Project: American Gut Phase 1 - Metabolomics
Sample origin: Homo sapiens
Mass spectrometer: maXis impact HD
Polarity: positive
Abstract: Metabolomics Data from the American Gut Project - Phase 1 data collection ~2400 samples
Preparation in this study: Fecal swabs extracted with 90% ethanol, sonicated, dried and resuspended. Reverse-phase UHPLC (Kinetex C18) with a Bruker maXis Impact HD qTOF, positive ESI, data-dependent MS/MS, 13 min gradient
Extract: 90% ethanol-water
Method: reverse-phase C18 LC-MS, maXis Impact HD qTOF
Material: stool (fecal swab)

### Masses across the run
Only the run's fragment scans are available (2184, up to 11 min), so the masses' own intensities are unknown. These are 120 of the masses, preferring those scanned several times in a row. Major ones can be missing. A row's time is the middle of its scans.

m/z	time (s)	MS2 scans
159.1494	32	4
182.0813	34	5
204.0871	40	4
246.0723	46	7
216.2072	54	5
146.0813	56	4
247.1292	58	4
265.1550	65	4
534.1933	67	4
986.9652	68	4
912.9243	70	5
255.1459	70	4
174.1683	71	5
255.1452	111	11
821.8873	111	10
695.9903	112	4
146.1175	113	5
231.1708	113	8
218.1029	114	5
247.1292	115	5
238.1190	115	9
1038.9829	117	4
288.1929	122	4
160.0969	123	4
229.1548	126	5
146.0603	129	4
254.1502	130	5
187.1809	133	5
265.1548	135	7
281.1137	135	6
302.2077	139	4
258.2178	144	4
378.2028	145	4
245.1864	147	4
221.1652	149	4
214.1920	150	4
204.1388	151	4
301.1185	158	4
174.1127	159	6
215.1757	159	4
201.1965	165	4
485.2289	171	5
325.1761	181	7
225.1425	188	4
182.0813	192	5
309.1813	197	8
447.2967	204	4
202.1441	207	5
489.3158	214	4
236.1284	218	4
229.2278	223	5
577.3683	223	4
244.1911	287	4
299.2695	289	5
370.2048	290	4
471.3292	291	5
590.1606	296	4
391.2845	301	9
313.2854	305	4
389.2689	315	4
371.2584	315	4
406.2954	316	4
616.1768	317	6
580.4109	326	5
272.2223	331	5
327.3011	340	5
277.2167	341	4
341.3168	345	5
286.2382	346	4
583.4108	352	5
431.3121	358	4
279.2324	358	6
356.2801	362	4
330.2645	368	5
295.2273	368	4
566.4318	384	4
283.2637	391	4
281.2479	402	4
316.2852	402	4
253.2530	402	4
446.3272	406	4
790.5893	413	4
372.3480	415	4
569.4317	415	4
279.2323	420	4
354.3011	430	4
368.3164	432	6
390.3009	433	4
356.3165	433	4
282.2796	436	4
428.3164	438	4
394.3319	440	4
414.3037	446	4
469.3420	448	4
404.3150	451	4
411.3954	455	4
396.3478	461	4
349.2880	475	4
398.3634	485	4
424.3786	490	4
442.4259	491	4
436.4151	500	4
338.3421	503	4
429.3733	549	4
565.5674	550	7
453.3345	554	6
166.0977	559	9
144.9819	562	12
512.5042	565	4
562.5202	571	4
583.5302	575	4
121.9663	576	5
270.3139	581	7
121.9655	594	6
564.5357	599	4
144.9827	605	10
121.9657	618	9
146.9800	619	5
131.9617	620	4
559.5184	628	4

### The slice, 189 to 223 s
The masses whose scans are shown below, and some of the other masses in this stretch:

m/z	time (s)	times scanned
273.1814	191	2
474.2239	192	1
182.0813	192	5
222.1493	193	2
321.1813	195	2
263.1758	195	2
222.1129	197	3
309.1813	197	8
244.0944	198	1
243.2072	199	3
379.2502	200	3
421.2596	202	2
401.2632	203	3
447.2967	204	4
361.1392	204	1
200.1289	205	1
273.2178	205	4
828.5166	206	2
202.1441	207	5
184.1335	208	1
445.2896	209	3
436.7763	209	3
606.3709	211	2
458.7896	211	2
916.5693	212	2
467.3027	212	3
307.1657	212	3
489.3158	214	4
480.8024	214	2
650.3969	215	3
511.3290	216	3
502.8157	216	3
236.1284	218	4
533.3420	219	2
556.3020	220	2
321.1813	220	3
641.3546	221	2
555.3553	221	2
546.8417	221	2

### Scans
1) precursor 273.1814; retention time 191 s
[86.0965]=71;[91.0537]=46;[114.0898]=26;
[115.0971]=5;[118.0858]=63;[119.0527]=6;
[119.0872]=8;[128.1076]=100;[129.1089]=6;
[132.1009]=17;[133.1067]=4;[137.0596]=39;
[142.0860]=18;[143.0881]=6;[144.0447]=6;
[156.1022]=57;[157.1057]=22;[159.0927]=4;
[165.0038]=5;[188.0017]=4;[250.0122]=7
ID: Likely formula C13H24N2O4 ([M+H]+, ion C13H25N2O4+). Class: Carboxylic acids and derivatives.
Peaks:
- 86.0965: C5H12N+
- 91.0537: C7H7+
- 118.0858: C5H12NO2+
- 128.1076: C7H14NO+
- 137.0596: C8H9O2+
- 142.0860: C7H12NO2+
- 144.0447: C9H6NO+
- 156.1022: C8H14NO2+
- 159.0927: C10H11N2+

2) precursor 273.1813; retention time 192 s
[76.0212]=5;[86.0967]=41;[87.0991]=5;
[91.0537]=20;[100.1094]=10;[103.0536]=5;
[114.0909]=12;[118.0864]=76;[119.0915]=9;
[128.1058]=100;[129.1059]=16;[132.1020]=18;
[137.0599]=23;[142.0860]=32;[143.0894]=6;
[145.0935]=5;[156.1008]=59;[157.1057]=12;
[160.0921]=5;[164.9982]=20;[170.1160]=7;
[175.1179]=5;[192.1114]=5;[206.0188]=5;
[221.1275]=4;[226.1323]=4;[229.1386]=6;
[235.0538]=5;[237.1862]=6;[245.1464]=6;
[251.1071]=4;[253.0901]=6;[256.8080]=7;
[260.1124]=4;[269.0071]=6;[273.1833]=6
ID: Small ions: 142.0860 C7H12NO2+, 137.0599 C8H9O2+, 132.1020 C6H14NO2+, 118.0864 C5H12NO2+, 114.0909 C6H12NO+, 91.0537 C7H7+, 86.0967 C5H12N+. Often a marker: 91.0537 (benzyl or tropylium), 86.0967 (leucine or isoleucine immonium); isomers are possible. Formula: undetermined. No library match.

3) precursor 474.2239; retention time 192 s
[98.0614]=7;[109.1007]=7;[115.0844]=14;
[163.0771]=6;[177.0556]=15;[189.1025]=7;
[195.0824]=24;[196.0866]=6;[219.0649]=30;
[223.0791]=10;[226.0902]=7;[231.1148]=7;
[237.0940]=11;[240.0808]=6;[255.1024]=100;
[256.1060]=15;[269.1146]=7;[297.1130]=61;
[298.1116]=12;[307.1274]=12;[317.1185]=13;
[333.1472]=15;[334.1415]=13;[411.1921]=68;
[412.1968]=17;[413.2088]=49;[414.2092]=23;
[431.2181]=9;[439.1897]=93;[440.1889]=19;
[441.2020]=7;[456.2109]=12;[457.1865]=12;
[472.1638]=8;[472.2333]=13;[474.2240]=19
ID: Ion formula C24H32N3O7+; adduct and structure open. A better scan would help confirm this.

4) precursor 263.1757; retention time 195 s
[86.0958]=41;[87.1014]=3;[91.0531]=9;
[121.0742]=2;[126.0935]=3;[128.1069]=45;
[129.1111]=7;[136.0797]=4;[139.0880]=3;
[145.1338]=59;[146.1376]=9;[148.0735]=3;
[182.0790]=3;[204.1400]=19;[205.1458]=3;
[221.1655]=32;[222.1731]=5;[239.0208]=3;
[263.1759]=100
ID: [M+H]+ of C15H22N2O2, probably N1-acetyl-N7-phenylacetyl cadaverine, CC(=O)NCCCCCNC(=O)Cc1ccccc1. Class: Benzene and substituted derivatives.
Chance of each structure for C15H22N2O2 [M+H]+:
- N1-acetyl-N7-phenylacetyl cadaverine, CC(=O)NCCCCCNC(=O)Cc1ccccc1 (0.73)
- not listed (0.27)
Peaks:
- 86.0958: C5H12N+
- 128.1069: C7H14NO+ (*CCCCCNC(C)=O)
- 145.1338: C7H17N2O+ (*NCCCCCNC(C)=O)
- 221.1655: C13H21N2O+ loss of C2H2O
- 263.1759: C15H23N2O2+ (precursor)

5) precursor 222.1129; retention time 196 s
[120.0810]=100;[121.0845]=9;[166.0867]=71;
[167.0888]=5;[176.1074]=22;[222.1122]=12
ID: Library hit: CCC(=O)NC(Cc1ccccc1)C(=O)O; C12H15NO3; [M+H]+. A positional isomer or stereoisomer could give the same spectrum.
Peaks:
- 120.0810: C8H10N+ phenylalanine immonium
- 166.0867: C9H12NO2+ (*NC(Cc1ccccc1)C(=O)O)
- 176.1074: C11H14NO+ loss of CH2O2
- 222.1122: C12H16NO3+ (precursor)

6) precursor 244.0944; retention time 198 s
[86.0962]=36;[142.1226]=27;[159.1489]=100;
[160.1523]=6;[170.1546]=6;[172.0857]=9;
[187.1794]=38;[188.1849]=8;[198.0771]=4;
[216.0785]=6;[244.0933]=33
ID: Appears at about the same time as scan 5, and the two masses fit one molecule, C12H15NO3, as [M+H]+ there and [M+Na]+ here. That would make the ion C12H15NNaO3+.

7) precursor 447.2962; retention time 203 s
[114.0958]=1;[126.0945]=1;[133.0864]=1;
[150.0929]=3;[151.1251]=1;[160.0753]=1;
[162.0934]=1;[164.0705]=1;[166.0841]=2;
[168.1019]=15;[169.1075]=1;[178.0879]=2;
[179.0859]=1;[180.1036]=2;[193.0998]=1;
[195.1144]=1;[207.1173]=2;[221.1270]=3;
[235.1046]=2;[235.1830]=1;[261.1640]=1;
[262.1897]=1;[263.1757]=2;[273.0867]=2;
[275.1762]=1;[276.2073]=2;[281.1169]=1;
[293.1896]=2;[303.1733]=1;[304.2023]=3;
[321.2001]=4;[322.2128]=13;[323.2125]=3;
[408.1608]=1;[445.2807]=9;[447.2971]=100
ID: Small ions: 160.0753 C10H10NO+, 133.0864 C6H13O3+. Formula: undetermined. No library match.

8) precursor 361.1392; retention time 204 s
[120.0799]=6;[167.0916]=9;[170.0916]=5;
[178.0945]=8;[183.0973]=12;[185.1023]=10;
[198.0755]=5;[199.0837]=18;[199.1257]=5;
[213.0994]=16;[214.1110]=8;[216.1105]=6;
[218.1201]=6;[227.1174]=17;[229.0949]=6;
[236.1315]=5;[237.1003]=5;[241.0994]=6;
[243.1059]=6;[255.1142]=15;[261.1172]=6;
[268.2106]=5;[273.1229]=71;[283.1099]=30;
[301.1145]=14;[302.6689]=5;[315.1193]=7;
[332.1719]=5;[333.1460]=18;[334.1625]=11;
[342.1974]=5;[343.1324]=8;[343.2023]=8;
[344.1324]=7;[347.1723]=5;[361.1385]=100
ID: Likely formula C18H20N2O6 ([M+H]+, ion C18H21N2O6+). A better scan would help confirm this.
Peaks:
- 120.0799: C8H10N+
- 167.0916: C6H15O5+
- 198.0755: C9H12NO4+
- 199.0837: C9H13NO4+•
- 213.0994: C10H15NO4+•
- 214.1110: C13H14N2O+•
- 227.1174: C14H15N2O+
- 273.1229: C15H17N2O3+ loss of C3H4O3
- 361.1385: C18H21N2O6+ (precursor)

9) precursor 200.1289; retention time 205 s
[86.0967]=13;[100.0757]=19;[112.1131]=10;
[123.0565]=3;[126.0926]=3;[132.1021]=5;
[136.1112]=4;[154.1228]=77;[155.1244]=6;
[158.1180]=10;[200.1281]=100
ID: Likely formula C10H17NO3 ([M+H]+, ion C10H18NO3+). Class: Carboxylic acids and derivatives.
Peaks:
- 86.0967: C5H12N+
- 100.0757: C5H10NO+
- 132.1021: C6H14NO2+ loss of C4H4O
- 136.1112: C9H14N+ loss of CH2O2 + H2O
- 154.1228: C9H16NO+ loss of CH2O2
- 158.1180: C8H16NO2+ loss of C2H2O
- 200.1281: C10H18NO3+ (precursor)

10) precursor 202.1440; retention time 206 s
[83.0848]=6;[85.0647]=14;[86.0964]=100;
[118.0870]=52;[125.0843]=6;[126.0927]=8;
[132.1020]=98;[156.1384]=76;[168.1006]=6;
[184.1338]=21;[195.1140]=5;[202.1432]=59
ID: Likely formula C10H19NO3 ([M+H]+, ion C10H20NO3+). Class: Carboxylic acids and derivatives.
Chance of each structure for C10H19NO3 [M+H]+:
- 3-methyl-2-(2-methylpropanoylamino)pentanoic acid, CCC(C)C(NC(=O)C(C)C)C(=O)O (0.06)
- C4:0 N-Acyl Leucine, CCCC(=O)NC(CC(C)C)C(=O)O (0.04)
- not listed (0.90)
Peaks:
- 83.0848: C6H11+
- 85.0647: C5H9O+
- 86.0964: C5H12N+
- 118.0870: C5H12NO2+ loss of C5H8O
- 132.1020: C6H14NO2+ loss of C4H6O
- 156.1384: C9H18NO+ loss of CH2O2
- 184.1338: C10H18NO2+ loss of H2O
- 202.1432: C10H20NO3+ (precursor)

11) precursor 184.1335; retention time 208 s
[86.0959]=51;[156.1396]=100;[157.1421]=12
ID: Appears at about the same time as scan 10, and together they fit one molecule, C10H19NO3, as [M+H]+ there and [M+H-H2O]+ here. So this ion is probably C10H18NO2+.

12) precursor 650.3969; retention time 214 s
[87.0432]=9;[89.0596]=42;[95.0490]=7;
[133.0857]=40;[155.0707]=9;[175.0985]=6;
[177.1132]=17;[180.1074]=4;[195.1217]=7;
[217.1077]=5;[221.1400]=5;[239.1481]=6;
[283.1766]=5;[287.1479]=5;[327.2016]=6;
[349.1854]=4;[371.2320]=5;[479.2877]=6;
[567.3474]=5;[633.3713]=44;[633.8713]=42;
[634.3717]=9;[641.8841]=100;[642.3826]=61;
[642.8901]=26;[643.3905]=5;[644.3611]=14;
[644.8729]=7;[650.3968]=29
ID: Best ion formula, uncertain: C28H60NO15+. A better scan would help confirm this. Much of the strong signal is not assigned to this ion.

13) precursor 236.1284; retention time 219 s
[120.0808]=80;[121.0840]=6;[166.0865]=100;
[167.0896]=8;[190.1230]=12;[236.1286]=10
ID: Best ion formula, uncertain: C13H18NO3+. Class: Carboxylic acids and derivatives.
Chance of each structure for C13H17NO3 [M+H]+:
- 2-(2-methylpropanoylamino)-3-phenylpropanoic acid, CC(C)C(=O)NC(Cc1ccccc1)C(=O)O (0.29)
- Phe-C4:0, CCCC(=O)NC(Cc1ccccc1)C(=O)O (0.16)
- not listed (0.55)
Peaks:
- 120.0808: C8H10N+
- 166.0865: C9H12NO2+ loss of C4H6O
- 190.1230: C12H16NO+ loss of CH2O2
- 236.1286: C13H18NO3+ (precursor)

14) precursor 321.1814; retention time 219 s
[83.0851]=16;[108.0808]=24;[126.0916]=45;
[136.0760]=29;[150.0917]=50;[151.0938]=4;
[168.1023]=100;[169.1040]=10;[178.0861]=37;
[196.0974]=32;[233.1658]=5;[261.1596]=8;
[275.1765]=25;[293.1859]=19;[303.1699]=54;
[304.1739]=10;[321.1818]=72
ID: Ion formula C17H25N2O4+; adduct and structure open.
Peaks:
- 83.0851: C6H11+
- 108.0808: C7H10N+
- 126.0916: C7H12NO+
- 136.0760: C8H10NO+
- 150.0917: C9H12NO+
- 168.1023: C9H14NO2+
- 178.0861: C10H12NO2+
- 196.0974: C10H14NO3+
- 233.1658: C14H21N2O+ loss of C3H4O3
- 261.1596: C15H21N2O2+ loss of C2H4O2
- 293.1859: C16H25N2O3+ loss of CO
- 303.1699: C17H23N2O3+ loss of H2O
- 321.1818: C17H25N2O4+ (precursor)

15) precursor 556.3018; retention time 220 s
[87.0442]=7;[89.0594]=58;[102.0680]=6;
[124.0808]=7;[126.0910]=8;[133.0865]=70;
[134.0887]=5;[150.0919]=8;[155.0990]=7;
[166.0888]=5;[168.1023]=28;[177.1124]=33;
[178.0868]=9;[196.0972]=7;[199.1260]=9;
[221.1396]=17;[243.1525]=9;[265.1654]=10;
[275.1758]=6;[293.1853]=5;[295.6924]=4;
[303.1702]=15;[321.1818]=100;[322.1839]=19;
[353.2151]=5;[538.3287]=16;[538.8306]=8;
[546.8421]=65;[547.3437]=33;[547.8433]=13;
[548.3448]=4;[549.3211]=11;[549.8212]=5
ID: Small ions: 168.1023 C9H14NO2+, 126.0910 C7H12NO+, 89.0594 C4H9O2+, 87.0442 C4H7O2+. Often a marker: 89.0594 (polyethylene glycol unit); isomers are possible. Formula: undetermined. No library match.

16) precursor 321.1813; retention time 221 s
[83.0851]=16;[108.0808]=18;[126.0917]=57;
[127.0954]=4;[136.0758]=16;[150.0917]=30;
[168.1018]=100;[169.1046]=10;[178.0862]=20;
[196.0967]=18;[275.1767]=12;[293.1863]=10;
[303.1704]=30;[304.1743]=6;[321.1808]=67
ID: Ion formula C17H25N2O4+; adduct and structure open.
Peaks:
- 83.0851: C6H11+
- 108.0808: C7H10N+
- 126.0917: C7H12NO+
- 136.0758: C8H10NO+
- 150.0917: C9H12NO+
- 168.1018: C9H14NO2+
- 178.0862: C10H12NO2+
- 196.0967: C10H14NO3+
- 293.1863: C16H25N2O3+ loss of CO
- 303.1704: C17H23N2O3+ loss of H2O
- 321.1808: C17H25N2O4+ (precursor)

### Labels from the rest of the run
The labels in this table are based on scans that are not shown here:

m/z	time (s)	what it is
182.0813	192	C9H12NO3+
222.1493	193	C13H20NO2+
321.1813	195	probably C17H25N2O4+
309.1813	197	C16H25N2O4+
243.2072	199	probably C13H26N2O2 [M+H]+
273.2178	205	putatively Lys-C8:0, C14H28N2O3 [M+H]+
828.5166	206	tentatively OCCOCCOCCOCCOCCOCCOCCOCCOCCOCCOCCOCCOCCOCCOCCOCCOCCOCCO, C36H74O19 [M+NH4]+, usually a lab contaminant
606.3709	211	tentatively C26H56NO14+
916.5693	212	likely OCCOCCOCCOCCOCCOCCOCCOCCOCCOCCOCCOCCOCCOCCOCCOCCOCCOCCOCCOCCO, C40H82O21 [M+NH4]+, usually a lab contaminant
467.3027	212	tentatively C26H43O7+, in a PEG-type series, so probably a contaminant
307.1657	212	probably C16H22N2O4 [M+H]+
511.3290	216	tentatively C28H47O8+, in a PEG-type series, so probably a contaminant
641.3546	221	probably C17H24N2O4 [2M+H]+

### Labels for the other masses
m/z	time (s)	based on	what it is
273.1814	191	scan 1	probably C13H24N2O4 [M+H]+
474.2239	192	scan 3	probably C24H32N3O7+
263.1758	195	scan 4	likely N1-acetyl-N7-phenylacetyl cadaverine, C15H22N2O2 [M+H]+
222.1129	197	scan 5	putatively CCC(=O)NC(Cc1ccccc1)C(=O)O, C12H15NO3 [M+H]+
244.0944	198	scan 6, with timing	probably [M+Na]+ of the molecule that gives 222.1129 (putatively CCC(=O)NC(Cc1ccccc1)C(=O)O)
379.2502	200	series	probably a PEG-type polymer or detergent, one of a series with steps of C2H4O
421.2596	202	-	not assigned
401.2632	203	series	probably a PEG-type polymer or detergent, one of a series with steps of C2H4O
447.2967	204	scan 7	not assigned
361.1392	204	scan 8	probably C18H20N2O6 [M+H]+
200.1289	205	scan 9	probably C10H17NO3 [M+H]+
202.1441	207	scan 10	probably C10H19NO3 [M+H]+
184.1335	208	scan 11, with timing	probably [M+H-H2O]+ of the molecule that gives 202.1441 (C10H19NO3)
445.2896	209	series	probably a PEG-type polymer or detergent, one of a series with steps of C2H4O
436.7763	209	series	probably a PEG-type polymer or detergent, one of a series with steps of C2H4O
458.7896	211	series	probably a PEG-type polymer or detergent, one of a series with steps of C2H4O
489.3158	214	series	probably a PEG-type polymer or detergent, one of a series with steps of C2H4O
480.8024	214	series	probably a PEG-type polymer or detergent, one of a series with steps of C2H4O
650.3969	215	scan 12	tentatively C28H60NO15+ (the spectrum may be mixed)
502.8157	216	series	probably a PEG-type polymer or detergent, one of a series with steps of C2H4O
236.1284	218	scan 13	tentatively C13H18NO3+
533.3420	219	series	probably a PEG-type polymer or detergent, one of a series with steps of C2H4O
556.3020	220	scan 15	not assigned
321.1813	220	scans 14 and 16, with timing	probably [M+H]+ of the molecule that gives 641.3546 (C17H24N2O4)
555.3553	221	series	probably a PEG-type polymer or detergent, one of a series with steps of C2H4O
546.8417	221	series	probably a PEG-type polymer or detergent, one of a series with steps of C2H4O

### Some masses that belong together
- At 197 s, 2 masses probably come from one molecule, putatively CCC(=O)NC(Cc1ccccc1)C(=O)O (C12H15NO3): 222.1129 [M+H]+ and 244.0944 [M+Na]+.
- At 207 s, 2 masses probably come from one molecule, C10H19NO3: 202.1441 [M+H]+ and 184.1335 [M+H-H2O]+.
- At 221 s, 2 masses probably come from one molecule, C17H24N2O4: 641.3546 [2M+H]+ and 321.1813 [M+H]+.